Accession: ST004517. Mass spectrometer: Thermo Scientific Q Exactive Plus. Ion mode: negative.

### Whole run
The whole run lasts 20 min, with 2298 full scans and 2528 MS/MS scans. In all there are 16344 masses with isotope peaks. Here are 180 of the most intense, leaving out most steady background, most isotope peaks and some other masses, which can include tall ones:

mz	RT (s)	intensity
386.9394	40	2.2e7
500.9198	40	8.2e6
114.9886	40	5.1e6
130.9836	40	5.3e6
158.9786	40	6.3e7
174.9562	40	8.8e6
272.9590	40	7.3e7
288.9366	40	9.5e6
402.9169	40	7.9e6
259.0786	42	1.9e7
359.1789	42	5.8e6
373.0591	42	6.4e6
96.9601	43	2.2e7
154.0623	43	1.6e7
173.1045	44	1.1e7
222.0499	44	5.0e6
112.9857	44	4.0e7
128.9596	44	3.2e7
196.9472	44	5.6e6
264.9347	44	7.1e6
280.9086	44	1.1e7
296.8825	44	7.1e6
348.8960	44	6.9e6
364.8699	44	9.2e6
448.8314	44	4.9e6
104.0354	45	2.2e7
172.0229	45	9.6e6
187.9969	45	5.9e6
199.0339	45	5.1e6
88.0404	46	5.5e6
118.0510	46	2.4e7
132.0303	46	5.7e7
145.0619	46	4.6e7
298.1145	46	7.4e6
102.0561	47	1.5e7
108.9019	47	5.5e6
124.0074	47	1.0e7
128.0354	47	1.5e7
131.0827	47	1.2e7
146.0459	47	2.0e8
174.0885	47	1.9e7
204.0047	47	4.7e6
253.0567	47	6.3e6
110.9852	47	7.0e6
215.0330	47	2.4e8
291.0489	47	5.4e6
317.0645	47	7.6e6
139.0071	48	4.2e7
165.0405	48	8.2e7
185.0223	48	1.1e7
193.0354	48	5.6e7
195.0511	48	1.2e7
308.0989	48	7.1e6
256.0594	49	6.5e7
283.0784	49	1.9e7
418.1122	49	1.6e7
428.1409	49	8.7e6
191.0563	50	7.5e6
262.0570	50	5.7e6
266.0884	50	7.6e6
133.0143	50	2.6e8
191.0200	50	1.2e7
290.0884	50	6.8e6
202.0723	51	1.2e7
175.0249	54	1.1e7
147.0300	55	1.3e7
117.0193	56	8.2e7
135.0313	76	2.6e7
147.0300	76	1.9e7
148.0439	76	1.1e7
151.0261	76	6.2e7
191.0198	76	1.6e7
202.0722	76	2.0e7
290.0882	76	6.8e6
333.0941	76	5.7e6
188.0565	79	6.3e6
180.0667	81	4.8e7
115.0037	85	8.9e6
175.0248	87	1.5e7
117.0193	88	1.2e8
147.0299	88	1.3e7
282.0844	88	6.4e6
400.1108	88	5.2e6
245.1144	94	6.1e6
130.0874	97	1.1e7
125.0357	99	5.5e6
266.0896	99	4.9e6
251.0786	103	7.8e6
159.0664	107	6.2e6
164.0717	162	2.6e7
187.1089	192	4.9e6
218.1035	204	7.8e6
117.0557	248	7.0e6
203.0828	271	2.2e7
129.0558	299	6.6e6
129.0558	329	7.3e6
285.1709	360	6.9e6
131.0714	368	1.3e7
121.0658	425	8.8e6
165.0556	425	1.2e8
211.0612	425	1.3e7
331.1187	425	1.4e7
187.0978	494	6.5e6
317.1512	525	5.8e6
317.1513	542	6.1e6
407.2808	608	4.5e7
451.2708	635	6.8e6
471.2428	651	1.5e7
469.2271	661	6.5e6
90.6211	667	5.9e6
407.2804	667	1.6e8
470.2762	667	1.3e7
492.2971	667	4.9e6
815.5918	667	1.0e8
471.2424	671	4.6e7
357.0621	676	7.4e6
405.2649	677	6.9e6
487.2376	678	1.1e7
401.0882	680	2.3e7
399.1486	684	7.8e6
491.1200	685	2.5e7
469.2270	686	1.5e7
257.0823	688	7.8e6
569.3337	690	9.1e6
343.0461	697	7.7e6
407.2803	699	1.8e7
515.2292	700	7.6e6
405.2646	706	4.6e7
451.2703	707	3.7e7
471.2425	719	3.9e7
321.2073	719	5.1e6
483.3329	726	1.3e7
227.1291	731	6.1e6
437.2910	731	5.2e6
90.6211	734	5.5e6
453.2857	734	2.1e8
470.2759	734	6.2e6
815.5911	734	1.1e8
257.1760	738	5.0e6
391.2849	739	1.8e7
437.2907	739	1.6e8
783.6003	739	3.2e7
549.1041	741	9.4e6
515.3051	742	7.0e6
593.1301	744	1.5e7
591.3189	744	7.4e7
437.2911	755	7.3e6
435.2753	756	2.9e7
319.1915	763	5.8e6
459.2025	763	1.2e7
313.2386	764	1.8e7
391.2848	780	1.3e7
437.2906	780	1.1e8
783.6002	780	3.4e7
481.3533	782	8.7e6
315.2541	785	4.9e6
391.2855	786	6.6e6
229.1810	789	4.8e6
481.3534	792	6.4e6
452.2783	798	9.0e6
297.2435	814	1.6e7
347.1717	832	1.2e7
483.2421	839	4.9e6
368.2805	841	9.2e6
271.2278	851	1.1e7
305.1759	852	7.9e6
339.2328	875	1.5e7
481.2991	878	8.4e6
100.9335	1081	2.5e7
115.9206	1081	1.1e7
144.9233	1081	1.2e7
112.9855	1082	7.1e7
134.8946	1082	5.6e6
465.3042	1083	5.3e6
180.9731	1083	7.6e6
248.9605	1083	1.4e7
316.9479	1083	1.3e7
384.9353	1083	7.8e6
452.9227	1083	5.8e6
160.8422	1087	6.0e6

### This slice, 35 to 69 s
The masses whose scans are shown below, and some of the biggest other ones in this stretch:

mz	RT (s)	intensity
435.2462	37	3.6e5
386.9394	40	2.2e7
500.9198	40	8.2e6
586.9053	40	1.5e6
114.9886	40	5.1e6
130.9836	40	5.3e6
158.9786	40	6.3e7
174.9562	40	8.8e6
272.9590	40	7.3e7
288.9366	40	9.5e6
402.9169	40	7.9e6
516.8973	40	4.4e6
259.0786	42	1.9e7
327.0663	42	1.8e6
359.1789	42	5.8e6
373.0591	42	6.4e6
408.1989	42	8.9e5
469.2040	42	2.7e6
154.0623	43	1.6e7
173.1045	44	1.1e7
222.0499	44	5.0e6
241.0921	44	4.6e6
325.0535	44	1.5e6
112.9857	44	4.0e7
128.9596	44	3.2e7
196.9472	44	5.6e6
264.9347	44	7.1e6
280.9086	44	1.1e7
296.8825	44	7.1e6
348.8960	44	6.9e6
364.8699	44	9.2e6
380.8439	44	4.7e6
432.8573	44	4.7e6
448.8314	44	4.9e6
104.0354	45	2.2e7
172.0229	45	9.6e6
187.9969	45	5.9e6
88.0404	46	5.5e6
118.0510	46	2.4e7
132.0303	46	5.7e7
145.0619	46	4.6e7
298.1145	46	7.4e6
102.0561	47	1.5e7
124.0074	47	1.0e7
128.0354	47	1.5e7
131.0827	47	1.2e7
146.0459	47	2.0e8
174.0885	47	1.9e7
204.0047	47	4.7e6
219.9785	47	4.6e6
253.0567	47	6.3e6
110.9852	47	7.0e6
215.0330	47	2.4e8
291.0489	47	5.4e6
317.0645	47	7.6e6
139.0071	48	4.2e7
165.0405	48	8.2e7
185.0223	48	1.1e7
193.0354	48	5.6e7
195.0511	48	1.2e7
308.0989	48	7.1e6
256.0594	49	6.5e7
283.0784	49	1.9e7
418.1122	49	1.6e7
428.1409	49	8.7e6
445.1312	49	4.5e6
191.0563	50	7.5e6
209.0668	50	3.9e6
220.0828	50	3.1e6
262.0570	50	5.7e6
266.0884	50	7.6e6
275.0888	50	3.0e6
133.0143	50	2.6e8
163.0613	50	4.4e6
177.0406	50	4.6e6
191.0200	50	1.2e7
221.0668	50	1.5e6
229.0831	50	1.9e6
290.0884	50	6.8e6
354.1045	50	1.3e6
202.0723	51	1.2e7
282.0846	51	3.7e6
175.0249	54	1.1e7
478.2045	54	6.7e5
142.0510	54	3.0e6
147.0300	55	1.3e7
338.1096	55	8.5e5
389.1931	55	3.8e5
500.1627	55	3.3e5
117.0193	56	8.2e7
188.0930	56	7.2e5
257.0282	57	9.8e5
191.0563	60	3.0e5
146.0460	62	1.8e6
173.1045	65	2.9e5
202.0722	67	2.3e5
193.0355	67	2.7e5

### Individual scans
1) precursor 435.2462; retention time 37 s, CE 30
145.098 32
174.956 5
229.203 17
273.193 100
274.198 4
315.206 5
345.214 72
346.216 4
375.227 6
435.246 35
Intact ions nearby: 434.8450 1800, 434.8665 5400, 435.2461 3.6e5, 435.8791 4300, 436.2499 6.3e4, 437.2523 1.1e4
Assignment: Likely formula C18H36N4O8 ([M-H]-, ion C18H35N4O8-). (p = 0.97).
Structure candidates for C18H36N4O8 [M-H]-, most likely first: NCCCCC(NC(=O)C(CCCCN)NCC(=O)C(O)C(O)C(O)CO)C(=O)O (in silico) 0.10; NCCCCC(NC(=O)C(N)CCCCNCC(=O)C(O)C(O)C(O)CO)C(=O)O (in silico) 0.07; something else 0.83
Fragment ions: 145.098: C6H13N2O2-; 229.203: C11H25N4O-; 273.193: C12H25N4O3-; 345.214: C15H29N4O5-; 435.246: precursor

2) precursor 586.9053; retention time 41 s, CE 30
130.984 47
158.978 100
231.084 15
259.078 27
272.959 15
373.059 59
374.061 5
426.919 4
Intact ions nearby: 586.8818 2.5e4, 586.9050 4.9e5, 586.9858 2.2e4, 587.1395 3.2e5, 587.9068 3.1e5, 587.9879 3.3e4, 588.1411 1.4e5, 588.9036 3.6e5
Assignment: Reads as inorganic or metal-containing ion. A better scan would help confirm this. (p = 0.78)

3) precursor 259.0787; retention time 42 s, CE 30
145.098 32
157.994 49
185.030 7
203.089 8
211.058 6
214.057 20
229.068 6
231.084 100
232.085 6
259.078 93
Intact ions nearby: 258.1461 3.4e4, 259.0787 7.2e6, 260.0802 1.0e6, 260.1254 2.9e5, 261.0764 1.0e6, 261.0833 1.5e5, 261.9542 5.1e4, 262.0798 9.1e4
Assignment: Mass differences fit CO to 231.084, CH3NO to 214.057. Formula: undetermined. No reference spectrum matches.

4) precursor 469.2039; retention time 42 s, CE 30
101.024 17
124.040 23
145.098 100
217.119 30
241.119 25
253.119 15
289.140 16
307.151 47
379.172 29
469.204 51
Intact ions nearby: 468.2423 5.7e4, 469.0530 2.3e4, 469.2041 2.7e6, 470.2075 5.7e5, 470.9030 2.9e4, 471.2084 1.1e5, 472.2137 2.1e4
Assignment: Ion formula C18H33N2O12-; adduct and structure open. (p = 0.99).
Fragment ions: 101.024: C4H5O3-; 124.040: C6H6NO2-; 145.098: C6H13N2O2-; 217.119: C9H17N2O4-; 241.119: C11H17N2O4-; 253.119: C12H17N2O4-; 289.140: C12H21N2O6-; 307.151: C12H23N2O7-; 379.172: C15H27N2O9-; 469.204: precursor

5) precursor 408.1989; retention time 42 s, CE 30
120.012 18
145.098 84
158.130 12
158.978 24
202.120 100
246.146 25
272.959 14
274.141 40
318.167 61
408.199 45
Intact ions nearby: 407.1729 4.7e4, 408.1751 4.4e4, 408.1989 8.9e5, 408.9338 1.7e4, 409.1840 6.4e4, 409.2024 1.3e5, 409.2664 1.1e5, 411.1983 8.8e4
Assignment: Likely formula C16H31N3O9 ([M-H]-, ion C16H30N3O9-). (p = 0.96).
Structure candidates for C16H31N3O9 [M-H]-, most likely first: CC(O)C(NCC(=O)C(O)C(O)C(O)CO)C(=O)NC(CCCCN)C(=O)O (in silico) 0.15; something else 0.85
Fragment ions: 145.098: C6H13N2O2-; 158.130: C7H16N3O-; 202.120: C8H16N3O3-; 246.146: C10H20N3O4-; 274.141: C11H20N3O5-; 318.167: C13H24N3O6-; 408.199: precursor

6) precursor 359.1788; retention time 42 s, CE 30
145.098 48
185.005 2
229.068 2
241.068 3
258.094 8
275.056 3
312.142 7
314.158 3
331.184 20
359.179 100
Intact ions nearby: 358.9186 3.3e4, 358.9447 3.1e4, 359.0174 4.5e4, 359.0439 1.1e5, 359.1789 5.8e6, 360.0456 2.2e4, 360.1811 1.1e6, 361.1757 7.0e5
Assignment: Mass differences fit CO to 331.184. Formula: undetermined. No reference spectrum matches.

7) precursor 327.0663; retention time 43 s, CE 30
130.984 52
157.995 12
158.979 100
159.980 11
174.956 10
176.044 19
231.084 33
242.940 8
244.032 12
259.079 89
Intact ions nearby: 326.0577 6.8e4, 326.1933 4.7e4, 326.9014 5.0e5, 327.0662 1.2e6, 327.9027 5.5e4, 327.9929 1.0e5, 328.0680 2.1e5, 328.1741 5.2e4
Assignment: Formula: undetermined. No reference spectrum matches.

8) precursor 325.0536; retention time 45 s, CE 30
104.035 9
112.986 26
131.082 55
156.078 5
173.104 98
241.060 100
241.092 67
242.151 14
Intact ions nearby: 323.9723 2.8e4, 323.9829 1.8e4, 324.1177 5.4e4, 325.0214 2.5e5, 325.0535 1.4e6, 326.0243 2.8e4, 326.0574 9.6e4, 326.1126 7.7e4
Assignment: Formula: undetermined. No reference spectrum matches.

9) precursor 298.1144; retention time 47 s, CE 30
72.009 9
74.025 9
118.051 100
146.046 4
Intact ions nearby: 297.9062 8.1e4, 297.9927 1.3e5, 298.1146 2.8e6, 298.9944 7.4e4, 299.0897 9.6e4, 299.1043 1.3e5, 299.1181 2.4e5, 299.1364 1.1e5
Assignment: Ion formula C10H20NO9-; adduct and structure open. (p = 0.99).
Fragment ions: 72.009: C2H2NO2-; 74.025: C2H4NO2-; 118.051: C4H8NO3-; 146.046: C5H8NO4-

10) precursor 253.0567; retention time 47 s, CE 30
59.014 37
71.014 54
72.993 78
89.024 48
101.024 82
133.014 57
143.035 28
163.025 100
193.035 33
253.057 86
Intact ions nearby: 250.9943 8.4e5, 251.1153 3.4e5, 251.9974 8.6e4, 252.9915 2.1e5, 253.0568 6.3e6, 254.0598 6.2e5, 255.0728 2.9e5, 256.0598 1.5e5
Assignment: Ion formula C8H13O9-; adduct and structure open. (p = 1.00).
Fragment ions: 59.014: C2H3O2-; 71.014: C3H3O2-; 72.993: C2HO3-; 89.024: C3H5O3-; 101.024: C4H5O3-; 133.014: C4H5O5-; 143.035: C6H7O4-; 163.025: C5H7O6-; 193.035: C6H9O7-; 253.057: precursor

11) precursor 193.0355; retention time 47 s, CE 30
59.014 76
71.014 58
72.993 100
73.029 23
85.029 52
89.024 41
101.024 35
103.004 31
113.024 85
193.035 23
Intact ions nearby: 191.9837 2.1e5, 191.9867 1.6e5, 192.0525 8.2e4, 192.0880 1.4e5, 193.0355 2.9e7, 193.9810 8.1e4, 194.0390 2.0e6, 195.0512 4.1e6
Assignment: Ion formula C6H9O7-; adduct and structure open. (p = 1.00). Class: Organooxygen compounds.
Fragment ions: 59.014: C2H3O2-; 71.014: C3H3O2-; 72.993: C2HO3-; 73.029: C3H5O2-; 85.029: C4H5O2-; 89.024: C3H5O3-; 101.024: C4H5O3-; 103.004: C3H3O4-; 113.024: C5H5O3-; 193.035: precursor

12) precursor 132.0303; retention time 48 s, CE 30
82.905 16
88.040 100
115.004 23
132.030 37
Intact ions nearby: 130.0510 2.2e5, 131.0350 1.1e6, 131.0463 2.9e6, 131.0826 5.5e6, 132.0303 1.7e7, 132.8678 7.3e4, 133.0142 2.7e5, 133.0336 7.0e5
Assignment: Likely formula C4H7NO4 ([M-H]-, ion C4H6NO4-). (p = 0.98).
Structure candidates for C4H7NO4 [M-H]-, most likely first: Aspartic acid, NC(CC(=O)O)C(=O)O 0.48; Iminodiacetic acid, O=C(O)CNCC(=O)O 0.10; something else 0.42
Fragment ions: 88.040: C3H6NO2-; 115.004: C4H3O4-; 132.030: precursor

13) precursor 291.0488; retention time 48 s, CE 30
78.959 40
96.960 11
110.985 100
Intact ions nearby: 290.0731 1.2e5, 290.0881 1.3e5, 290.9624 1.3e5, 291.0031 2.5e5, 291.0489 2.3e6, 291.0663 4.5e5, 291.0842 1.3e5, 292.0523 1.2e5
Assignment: Ion formula C7H16O10P-; adduct and structure open. (p = 0.99). Class: Organic phosphoric acids and derivatives.
Fragment ions: 78.959: O3P-; 110.985: CH4O4P-

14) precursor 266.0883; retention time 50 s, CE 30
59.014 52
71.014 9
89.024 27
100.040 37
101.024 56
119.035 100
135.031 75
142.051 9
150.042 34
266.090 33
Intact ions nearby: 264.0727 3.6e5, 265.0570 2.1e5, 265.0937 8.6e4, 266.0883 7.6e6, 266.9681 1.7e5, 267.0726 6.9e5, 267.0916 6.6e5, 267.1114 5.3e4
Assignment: Ion formula C9H16NO8-; adduct and structure open. (p = 1.00). Class: Organooxygen compounds.
Fragment ions: 59.014: C2H3O2-; 71.014: C3H3O2-; 89.024: C3H5O3-; 100.040: C4H6NO2-; 101.024: C4H5O3-; 119.035: C4H7O4-; 142.051: C6H8NO3-; 266.090: precursor

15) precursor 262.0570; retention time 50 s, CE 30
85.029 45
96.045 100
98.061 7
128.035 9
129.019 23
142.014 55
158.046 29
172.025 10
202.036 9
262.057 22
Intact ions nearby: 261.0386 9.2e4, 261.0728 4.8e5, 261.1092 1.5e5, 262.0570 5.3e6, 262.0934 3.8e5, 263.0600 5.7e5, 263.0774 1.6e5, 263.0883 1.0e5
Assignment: Likely formula C9H13NO8 ([M-H]-, ion C9H12NO8-). (p = 0.95).
Structure candidates for C9H13NO8 [M-H]-, most likely first: Ascorbalamic acid, O=C(O)C1CC(O)(C2(O)OCC(O)C2O)C(=O)N1 0.27; O=C1NC(=O)C(C2OC(CO)C(O)C(O)C2O)O1 0.05; something else 0.68
Fragment ions: 85.029: C4H5O2-; 96.045: C5H6NO-; 98.061: C5H8NO-; 128.035: C5H6NO3-; 129.019: C5H5O4-; 142.014: C5H4NO4-; 158.046: C6H8NO4-; 172.025: C6H6NO5-; 202.036: C7H8NO6-; 262.057: precursor

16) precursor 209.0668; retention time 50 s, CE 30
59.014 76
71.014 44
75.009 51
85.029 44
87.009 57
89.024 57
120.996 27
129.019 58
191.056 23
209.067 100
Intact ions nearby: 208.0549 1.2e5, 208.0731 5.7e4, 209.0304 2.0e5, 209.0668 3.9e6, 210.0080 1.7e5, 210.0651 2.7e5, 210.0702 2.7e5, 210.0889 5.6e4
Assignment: Ion formula C7H13O7-; adduct and structure open. (p = 1.00).
Fragment ions: 59.014: C2H3O2-; 71.014: C3H3O2-; 75.009: C2H3O3-; 85.029: C4H5O2-; 87.009: C3H3O3-; 89.024: C3H5O3-; 129.019: C5H5O4-; 191.056: C7H11O6-; 209.067: precursor

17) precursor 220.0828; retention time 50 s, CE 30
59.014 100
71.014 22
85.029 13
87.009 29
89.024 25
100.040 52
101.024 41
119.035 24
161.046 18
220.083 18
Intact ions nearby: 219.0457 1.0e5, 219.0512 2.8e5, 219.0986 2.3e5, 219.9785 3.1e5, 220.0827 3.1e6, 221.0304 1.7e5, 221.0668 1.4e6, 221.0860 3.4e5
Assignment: Appears at about the same time as scan 14, and the two masses fit one molecule, C8H15NO6, as [M+HCOO]- there and [M-H]- here. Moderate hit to N-acetylglucosamine, CC(O)=NC1C(O)OC(CO)C(O)C1O; C8H15NO6 as [M-H]-. The formula is firmer than the structure. Alternative with the same formula: N-Acetyl-D-Mannosamine (CC(O)=NC(C=O)C(O)C(O)C(O)CO). Compound class: Organic oxygen compounds > Organooxygen compounds.
Fragment ions: 59.014: C2H3O2-; 71.014: C3H3O2-; 89.024: C3H5O3-; 100.040: C4H6NO2-; 101.024: C4H5O3-; 119.035: C4H7O4-; 220.083: precursor

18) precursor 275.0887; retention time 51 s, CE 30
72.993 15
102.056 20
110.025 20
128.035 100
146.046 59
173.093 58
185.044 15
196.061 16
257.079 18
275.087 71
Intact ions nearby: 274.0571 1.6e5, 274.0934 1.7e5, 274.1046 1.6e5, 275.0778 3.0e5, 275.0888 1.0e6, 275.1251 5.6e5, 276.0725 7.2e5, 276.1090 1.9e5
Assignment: Ion formula C10H15N2O7-; adduct and structure open. (p = 1.00). Class: Carboxylic acids and derivatives.
Fragment ions: 72.993: C2HO3-; 102.056: C4H8NO2-; 110.025: C5H4NO2-; 128.035: C5H6NO3-; 146.046: C5H8NO4-; 173.093: C7H13N2O3-; 196.061: C9H10NO4-; 275.087: precursor

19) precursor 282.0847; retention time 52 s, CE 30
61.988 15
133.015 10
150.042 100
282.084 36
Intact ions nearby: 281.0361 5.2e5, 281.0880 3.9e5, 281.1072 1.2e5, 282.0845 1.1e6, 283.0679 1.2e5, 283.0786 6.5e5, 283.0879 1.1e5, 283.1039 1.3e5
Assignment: Ion formula C10H12N5O5-; adduct and structure open. (p = 1.00).
Fragment ions: 150.042: C5H4N5O-; 282.084: precursor

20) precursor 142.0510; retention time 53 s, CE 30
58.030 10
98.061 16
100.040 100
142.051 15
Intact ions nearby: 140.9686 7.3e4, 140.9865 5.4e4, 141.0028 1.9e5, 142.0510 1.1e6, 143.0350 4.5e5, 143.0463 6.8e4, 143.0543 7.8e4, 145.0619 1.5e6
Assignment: Likely formula C6H9NO3 ([M-H]-, ion C6H8NO3-). (p = 0.99). Class: Carboxylic acids and derivatives.
Structure candidates for C6H9NO3 [M-H]-, most likely first: 1-acetylazetidine-2-carboxylic acid, CC(=O)N1CCC1C(=O)O 0.11; 1-acetamidocyclopropane-1-carboxylic acid, CC(=O)NC1(C(=O)O)CC1 0.06; 2-acetamidobut-2-enoic acid, CC=C(NC(C)=O)C(=O)O 0.04; something else 0.79
Fragment ions: 58.030: C2H4NO-; 98.061: C5H8NO-; 100.040: C4H6NO2-; 142.051: precursor

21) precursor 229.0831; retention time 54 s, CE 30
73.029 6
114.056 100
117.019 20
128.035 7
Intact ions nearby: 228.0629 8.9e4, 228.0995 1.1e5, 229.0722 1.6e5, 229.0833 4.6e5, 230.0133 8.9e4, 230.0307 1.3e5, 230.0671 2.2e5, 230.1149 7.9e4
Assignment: Likely formula C9H14N2O5 ([M-H]-, ion C9H13N2O5-). (p = 0.94). Class: Carboxylic acids and derivatives.
Structure candidates for C9H14N2O5 [M-H]-, most likely first: Aspartyl-proline, NC(CC(=O)O)C(=O)N1CCCC1C(=O)O 0.48; something else 0.52
Fragment ions: 73.029: C3H5O2-; 114.056: C5H8NO2-; 117.019: C4H5O4-; 128.035: C5H6NO3-

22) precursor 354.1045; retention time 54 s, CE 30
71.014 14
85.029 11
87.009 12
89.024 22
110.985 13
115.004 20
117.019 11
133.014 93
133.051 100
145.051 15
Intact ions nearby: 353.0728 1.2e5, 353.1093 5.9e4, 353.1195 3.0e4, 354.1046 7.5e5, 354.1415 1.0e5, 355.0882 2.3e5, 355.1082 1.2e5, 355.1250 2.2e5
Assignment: Ion formula C12H20NO11-; adduct and structure open. (p = 0.98). Class: Organooxygen compounds. This ion alone may not settle the call.
Fragment ions: 71.014: C3H3O2-; 85.029: C4H5O2-; 87.009: C3H3O3-; 89.024: C3H5O3-; 115.004: C4H3O4-; 117.019: C4H5O4-; 133.014: C4H5O5-; 133.051: C5H9O4-; 145.051: C6H9O4-

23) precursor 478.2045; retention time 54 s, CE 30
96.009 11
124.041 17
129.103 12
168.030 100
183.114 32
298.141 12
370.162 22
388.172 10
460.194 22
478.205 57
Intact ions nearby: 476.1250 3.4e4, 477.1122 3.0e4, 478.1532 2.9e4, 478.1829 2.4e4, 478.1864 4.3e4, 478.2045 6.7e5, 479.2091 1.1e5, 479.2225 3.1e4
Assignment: Likely formula C19H33N3O11 ([M-H]-, ion C19H32N3O11-). (p = 0.98). Class: Carboxylic acids and derivatives.
Fragment ions: 96.009: C4H2NO2-; 124.041: C6H6NO2-; 129.103: C6H13N2O-; 168.030: C7H6NO4-; 183.114: C9H15N2O2-; 298.141: C13H20N3O5-; 370.162: C16H24N3O7-; 388.172: C16H26N3O8-; 460.194: C19H30N3O10-; 478.205: precursor

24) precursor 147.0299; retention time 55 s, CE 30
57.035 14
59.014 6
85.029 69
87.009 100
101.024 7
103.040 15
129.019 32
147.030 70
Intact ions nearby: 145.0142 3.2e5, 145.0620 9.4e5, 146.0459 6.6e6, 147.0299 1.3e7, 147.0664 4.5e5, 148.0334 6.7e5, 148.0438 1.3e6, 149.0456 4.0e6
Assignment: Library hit: Citramalic acid; C5H8O5; [M-H]-; CC(O)(CC(=O)O)C(=O)O. Compound class: Lipids and lipid-like molecules > Fatty Acyls.
Fragment ions: 57.035: C3H5O-; 59.014: C2H3O2- acetate or sugar cross-ring ion; 85.029: C4H5O2-; 87.009: C3H3O3-; 101.024: C4H5O3-; 103.040: C4H7O3-; 129.019: C5H5O4-; 147.030: precursor

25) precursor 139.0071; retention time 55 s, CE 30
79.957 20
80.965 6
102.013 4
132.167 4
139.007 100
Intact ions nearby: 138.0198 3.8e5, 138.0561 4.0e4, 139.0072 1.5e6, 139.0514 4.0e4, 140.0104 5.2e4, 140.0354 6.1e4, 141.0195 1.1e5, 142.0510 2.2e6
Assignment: Likely formula C3H8O4S ([M-H]-, ion C3H7O4S-). (p = 0.93). Class: Organic sulfonic acids and derivatives.
Structure candidates for C3H8O4S [M-H]-, most likely first: 3-hydroxypropane-1-sulfonic acid, O=S(=O)(O)CCCO 0.41; CC(O)CO[SH](=O)=O 0.17; 2,2-dihydroxy-1,3,2-dioxathiane, OS1(O)OCCCO1 0.05; something else 0.37
Fragment ions: 80.965: HO3S-; 139.007: precursor

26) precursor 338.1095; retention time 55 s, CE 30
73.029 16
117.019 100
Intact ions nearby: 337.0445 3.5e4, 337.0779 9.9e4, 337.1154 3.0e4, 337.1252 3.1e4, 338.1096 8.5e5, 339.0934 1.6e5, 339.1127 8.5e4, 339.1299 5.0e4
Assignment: Best ion formula, uncertain: C12H20NO10-. (p = 0.58).
Fragment ions: 73.029: C3H5O2-; 117.019: C4H5O4-

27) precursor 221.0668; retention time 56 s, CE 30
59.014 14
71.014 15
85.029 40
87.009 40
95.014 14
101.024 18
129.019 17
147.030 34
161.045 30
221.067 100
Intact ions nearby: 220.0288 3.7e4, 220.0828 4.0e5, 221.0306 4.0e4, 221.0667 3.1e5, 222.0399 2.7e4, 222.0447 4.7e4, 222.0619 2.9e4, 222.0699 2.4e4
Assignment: Ion formula C8H13O7-; adduct and structure open. (p = 1.00).
Fragment ions: 59.014: C2H3O2-; 71.014: C3H3O2-; 85.029: C4H5O2-; 87.009: C3H3O3-; 95.014: C5H3O2-; 101.024: C4H5O3-; 129.019: C5H5O4-; 147.030: C5H7O5-; 161.045: C6H9O5-; 221.067: precursor

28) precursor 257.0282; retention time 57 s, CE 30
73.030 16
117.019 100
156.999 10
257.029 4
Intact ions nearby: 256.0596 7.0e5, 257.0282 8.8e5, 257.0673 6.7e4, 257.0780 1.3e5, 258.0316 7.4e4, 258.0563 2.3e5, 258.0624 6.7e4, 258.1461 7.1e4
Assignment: Likely formula C8H12O8 ([M+Na-2H]-, ion C8H10NaO8-). This ion alone may not settle the call. (p = 0.92).
Fragment ions: 73.030: C3H5O2-; 117.019: C4H5O4-; 257.029: precursor

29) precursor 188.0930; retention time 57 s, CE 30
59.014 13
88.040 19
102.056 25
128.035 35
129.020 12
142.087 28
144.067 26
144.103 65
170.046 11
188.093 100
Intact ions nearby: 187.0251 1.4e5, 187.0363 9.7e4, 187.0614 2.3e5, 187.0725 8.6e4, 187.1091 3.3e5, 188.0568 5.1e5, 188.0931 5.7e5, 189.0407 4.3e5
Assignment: Ion formula C8H14NO4-; adduct and structure open. A better scan would help confirm this. (p = 0.98) The spectrum may be mixed.
Fragment ions: 59.014: C2H3O2-; 88.040: C3H6NO2-; 102.056: C4H8NO2-; 128.035: C5H6NO3-; 129.020: C5H5O4-; 142.087: C7H12NO2-; 144.067: C6H10NO3-; 144.103: C7H14NO2-; 188.093: precursor

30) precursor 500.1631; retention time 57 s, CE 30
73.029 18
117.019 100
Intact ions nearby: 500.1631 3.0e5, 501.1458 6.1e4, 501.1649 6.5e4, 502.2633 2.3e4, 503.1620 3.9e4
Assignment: Ion formula C18H30NO15-; adduct and structure open. (p = 0.96).
Fragment ions: 73.029: C3H5O2-; 117.019: C4H5O4-

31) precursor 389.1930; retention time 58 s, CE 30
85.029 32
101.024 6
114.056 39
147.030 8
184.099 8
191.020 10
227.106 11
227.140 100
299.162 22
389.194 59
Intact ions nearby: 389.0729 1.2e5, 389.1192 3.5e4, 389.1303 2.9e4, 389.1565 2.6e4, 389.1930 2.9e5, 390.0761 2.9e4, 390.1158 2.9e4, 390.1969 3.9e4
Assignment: Likely formula C17H30N2O8 ([M-H]-, ion C17H29N2O8-). (p = 0.94). Class: Carboxylic acids and derivatives.
Structure candidates for C17H30N2O8 [M-H]-, most likely first: CC(C)CC(NCC(=O)C(O)C(O)C(O)CO)C(=O)N1CCCC1C(=O)O (in silico) 0.14; something else 0.86
Fragment ions: 85.029: C4H5O2-; 101.024: C4H5O3-; 114.056: C5H8NO2-; 147.030: C5H7O5-; 184.099: C9H14NO3-; 191.020: C6H7O7-; 227.140: C11H19N2O3-; 389.194: precursor

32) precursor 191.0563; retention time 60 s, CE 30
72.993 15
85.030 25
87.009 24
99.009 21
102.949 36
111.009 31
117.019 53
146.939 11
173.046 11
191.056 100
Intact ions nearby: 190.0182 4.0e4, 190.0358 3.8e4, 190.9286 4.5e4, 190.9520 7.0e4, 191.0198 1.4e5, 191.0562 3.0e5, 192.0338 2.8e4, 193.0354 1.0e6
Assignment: Ion formula C7H11O6-; adduct and structure open. (p = 1.00).
Fragment ions: 72.993: C2HO3-; 85.030: C4H5O2-; 87.009: C3H3O3-; 99.009: C4H3O3-; 111.009: C5H3O3-; 117.019: C4H5O4-; 173.046: C7H9O5-; 191.056: precursor

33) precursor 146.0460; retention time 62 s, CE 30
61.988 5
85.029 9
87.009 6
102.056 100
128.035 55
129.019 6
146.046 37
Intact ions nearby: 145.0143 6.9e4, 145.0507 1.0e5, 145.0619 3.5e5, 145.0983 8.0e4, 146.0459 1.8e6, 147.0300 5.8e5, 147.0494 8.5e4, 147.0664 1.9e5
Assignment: glutamic acid, NC(CCC(=O)O)C(=O)O; C5H9NO4, [M-H]-. No standard was run. (p = 0.94). Class: Carboxylic acids and derivatives.
Structure candidates for C5H9NO4 [M-H]-, most likely first: glutamic acid, NC(CCC(=O)O)C(=O)O 0.94; something else 0.06
Fragment ions: 85.029: C4H5O2-; 87.009: C3H3O3-; 102.056: C4H8NO2-; 128.035: C5H6NO3-; 129.019: C5H5O4-; 146.046: precursor

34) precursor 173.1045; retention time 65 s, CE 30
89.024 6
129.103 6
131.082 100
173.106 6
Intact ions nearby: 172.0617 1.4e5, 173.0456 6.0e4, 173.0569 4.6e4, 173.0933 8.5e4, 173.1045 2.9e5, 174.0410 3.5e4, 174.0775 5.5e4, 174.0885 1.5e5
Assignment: Likely formula C6H14N4O2 ([M-H]-, ion C6H13N4O2-). (p = 0.98). Class: Carboxylic acids and derivatives.
Structure candidates for C6H14N4O2 [M-H]-, most likely first: Arginine, NC(N)=NCCCC(N)C(=O)O 0.44; 3-amino-5-(diaminomethylideneamino)pentanoic acid, N=C(N)NCCC(N)CC(=O)O 0.04; 2-amino-4-[carbamimidoyl(methyl)amino]butanoic acid, CN(CCC(N)C(=O)O)C(=N)N 0.03; something else 0.49
Fragment ions: 131.082: C5H11N2O2-; 173.106: precursor

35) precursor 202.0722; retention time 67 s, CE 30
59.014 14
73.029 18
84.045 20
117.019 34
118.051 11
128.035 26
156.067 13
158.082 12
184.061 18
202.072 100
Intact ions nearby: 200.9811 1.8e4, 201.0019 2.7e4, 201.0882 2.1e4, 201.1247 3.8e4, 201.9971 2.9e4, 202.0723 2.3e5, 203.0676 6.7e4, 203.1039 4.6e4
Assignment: Ion formula C8H12NO5-; adduct and structure open. (p = 0.99).
Fragment ions: 59.014: C2H3O2-; 73.029: C3H5O2-; 84.045: C4H6NO-; 117.019: C4H5O4-; 118.051: C4H8NO3-; 128.035: C5H6NO3-; 156.067: C7H10NO3-; 158.082: C7H12NO3-; 184.061: C8H10NO4-; 202.072: precursor

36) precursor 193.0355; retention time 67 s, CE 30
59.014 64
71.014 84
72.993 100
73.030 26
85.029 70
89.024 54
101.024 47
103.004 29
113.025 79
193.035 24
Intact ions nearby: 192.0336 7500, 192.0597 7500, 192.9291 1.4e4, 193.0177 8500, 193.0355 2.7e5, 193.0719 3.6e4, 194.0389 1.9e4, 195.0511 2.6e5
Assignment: Ion formula C6H9O7-; adduct and structure open. (p = 1.00). Class: Organooxygen compounds.
Fragment ions: 59.014: C2H3O2-; 71.014: C3H3O2-; 72.993: C2HO3-; 73.030: C3H5O2-; 85.029: C4H5O2-; 89.024: C3H5O3-; 101.024: C4H5O3-; 103.004: C3H3O4-; 113.025: C5H5O3-; 193.035: precursor

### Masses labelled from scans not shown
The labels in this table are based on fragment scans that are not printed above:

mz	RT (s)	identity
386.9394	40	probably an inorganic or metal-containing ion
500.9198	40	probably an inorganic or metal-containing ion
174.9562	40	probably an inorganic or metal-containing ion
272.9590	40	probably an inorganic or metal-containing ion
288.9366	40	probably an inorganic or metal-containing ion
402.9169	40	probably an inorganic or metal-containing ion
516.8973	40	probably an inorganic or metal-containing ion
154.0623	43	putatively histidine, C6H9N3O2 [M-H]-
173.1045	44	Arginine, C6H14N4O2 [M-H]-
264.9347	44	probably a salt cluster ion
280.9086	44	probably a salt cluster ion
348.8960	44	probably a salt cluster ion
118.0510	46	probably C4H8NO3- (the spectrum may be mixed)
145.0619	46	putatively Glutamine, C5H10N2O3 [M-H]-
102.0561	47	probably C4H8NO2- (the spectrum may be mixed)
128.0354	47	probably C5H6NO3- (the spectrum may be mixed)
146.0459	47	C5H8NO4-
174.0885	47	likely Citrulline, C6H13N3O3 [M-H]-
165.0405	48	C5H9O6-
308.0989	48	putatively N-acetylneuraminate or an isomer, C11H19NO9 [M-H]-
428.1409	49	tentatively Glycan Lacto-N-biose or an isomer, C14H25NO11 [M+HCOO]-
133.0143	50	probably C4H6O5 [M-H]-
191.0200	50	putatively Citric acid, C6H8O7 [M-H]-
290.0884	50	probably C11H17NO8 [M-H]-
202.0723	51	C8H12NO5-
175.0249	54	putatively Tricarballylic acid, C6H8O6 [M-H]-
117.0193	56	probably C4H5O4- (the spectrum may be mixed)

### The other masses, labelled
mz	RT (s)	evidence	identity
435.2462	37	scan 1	probably C18H36N4O8 [M-H]-
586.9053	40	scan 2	probably an inorganic or metal-containing ion
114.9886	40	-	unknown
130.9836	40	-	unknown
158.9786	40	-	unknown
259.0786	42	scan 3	unknown
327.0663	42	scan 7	unknown
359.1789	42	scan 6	unknown
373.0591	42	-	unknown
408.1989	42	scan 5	probably C16H31N3O9 [M-H]-
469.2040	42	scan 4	C18H33N2O12-
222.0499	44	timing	probably [M-H+HCOONa]- of the molecule that gives 154.0623 (putatively histidine)
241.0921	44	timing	probably [M-H+HCOONa]- of the molecule that gives 173.1045 (Arginine)
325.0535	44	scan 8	unknown
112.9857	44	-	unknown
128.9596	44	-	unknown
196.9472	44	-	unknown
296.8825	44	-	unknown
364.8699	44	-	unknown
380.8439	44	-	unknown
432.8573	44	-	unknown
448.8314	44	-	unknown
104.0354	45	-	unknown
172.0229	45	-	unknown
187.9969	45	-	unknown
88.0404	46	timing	probably an in-source fragment of the molecule that gives 132.0303 (C4H7NO4)
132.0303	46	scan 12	probably C4H7NO4 [M-H]-
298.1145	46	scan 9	C10H20NO9-
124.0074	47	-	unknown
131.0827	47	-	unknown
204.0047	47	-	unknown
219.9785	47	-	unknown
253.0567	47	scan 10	C8H13O9-
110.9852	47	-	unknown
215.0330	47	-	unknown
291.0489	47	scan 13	C7H16O10P-
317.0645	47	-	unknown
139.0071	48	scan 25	probably C3H8O4S [M-H]-
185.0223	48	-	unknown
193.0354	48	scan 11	C6H9O7-
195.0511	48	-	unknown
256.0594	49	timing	probably [M+Cl]- of the molecule that gives 220.0828 (tentatively N-acetylglucosamine or an isomer)
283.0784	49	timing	probably [M+NO3]- of the molecule that gives 220.0828 (tentatively N-acetylglucosamine or an isomer)
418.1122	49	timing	probably [M+Cl]- of the molecule that gives 428.1409 (tentatively Glycan Lacto-N-biose or an isomer)
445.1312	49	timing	probably [M+NO3]- of the molecule that gives 428.1409 (tentatively Glycan Lacto-N-biose or an isomer)
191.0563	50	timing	probably an in-source fragment of the molecule that gives 209.0668 (C7H13O7-)
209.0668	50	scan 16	C7H13O7-
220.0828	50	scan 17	tentatively N-acetylglucosamine or an isomer, C8H15NO6 [M-H]-
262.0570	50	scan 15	probably C9H13NO8 [M-H]-
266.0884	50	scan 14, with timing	probably [M+HCOO]- of the molecule that gives 220.0828 (tentatively N-acetylglucosamine or an isomer)
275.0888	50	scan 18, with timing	probably [M+HCOO]- of the molecule that gives 229.0831 (C9H14N2O5)
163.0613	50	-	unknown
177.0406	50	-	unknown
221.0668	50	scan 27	C8H13O7-
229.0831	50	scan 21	probably C9H14N2O5 [M-H]-
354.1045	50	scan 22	probably C12H20NO11-
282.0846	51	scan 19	C10H12N5O5-
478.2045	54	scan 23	probably C19H33N3O11 [M-H]-
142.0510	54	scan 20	probably C6H9NO3 [M-H]-
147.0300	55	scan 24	putatively Citramalic acid, C5H8O5 [M-H]-
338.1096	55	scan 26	tentatively C12H20NO10-
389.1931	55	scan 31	probably C17H30N2O8 [M-H]-
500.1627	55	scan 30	C18H30NO15-
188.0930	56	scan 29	probably C8H14NO4- (the spectrum may be mixed)
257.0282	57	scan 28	probably C8H12O8 [M+Na-2H]-
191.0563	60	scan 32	C7H11O6-
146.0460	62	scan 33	glutamic acid, C5H9NO4 [M-H]-
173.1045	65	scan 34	probably C6H14N4O2 [M-H]-
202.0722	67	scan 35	C8H12NO5-
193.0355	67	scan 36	C6H9O7-

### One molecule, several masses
- At 43 s, 2 masses probably come from one molecule, putatively histidine (C6H9N3O2): 154.0623 [M-H]- and 222.0499 [M-H+HCOONa]-.
- At 44 s, 2 masses probably come from one molecule, Arginine (C6H14N4O2): 173.1045 [M-H]- and 241.0921 [M-H+HCOONa]-.
- At 46 s, 2 masses probably come from one molecule, C4H7NO4: 132.0303 [M-H]- and 88.0404 fragment.
- At 49 s, 3 masses probably come from one molecule, tentatively Glycan Lacto-N-biose or an isomer (C14H25NO11): 428.1409 [M+HCOO]-, 418.1122 [M+Cl]- and 445.1312 [M+NO3]-.
- At 50 s, 4 masses probably come from one molecule, tentatively N-acetylglucosamine or an isomer (C8H15NO6): 220.0828 [M-H]-, 266.0884 [M+HCOO]-, 256.0594 [M+Cl]- and 283.0784 [M+NO3]-.
- At 50 s, 2 masses probably come from one molecule, C9H14N2O5: 229.0831 [M-H]- and 275.0888 [M+HCOO]-.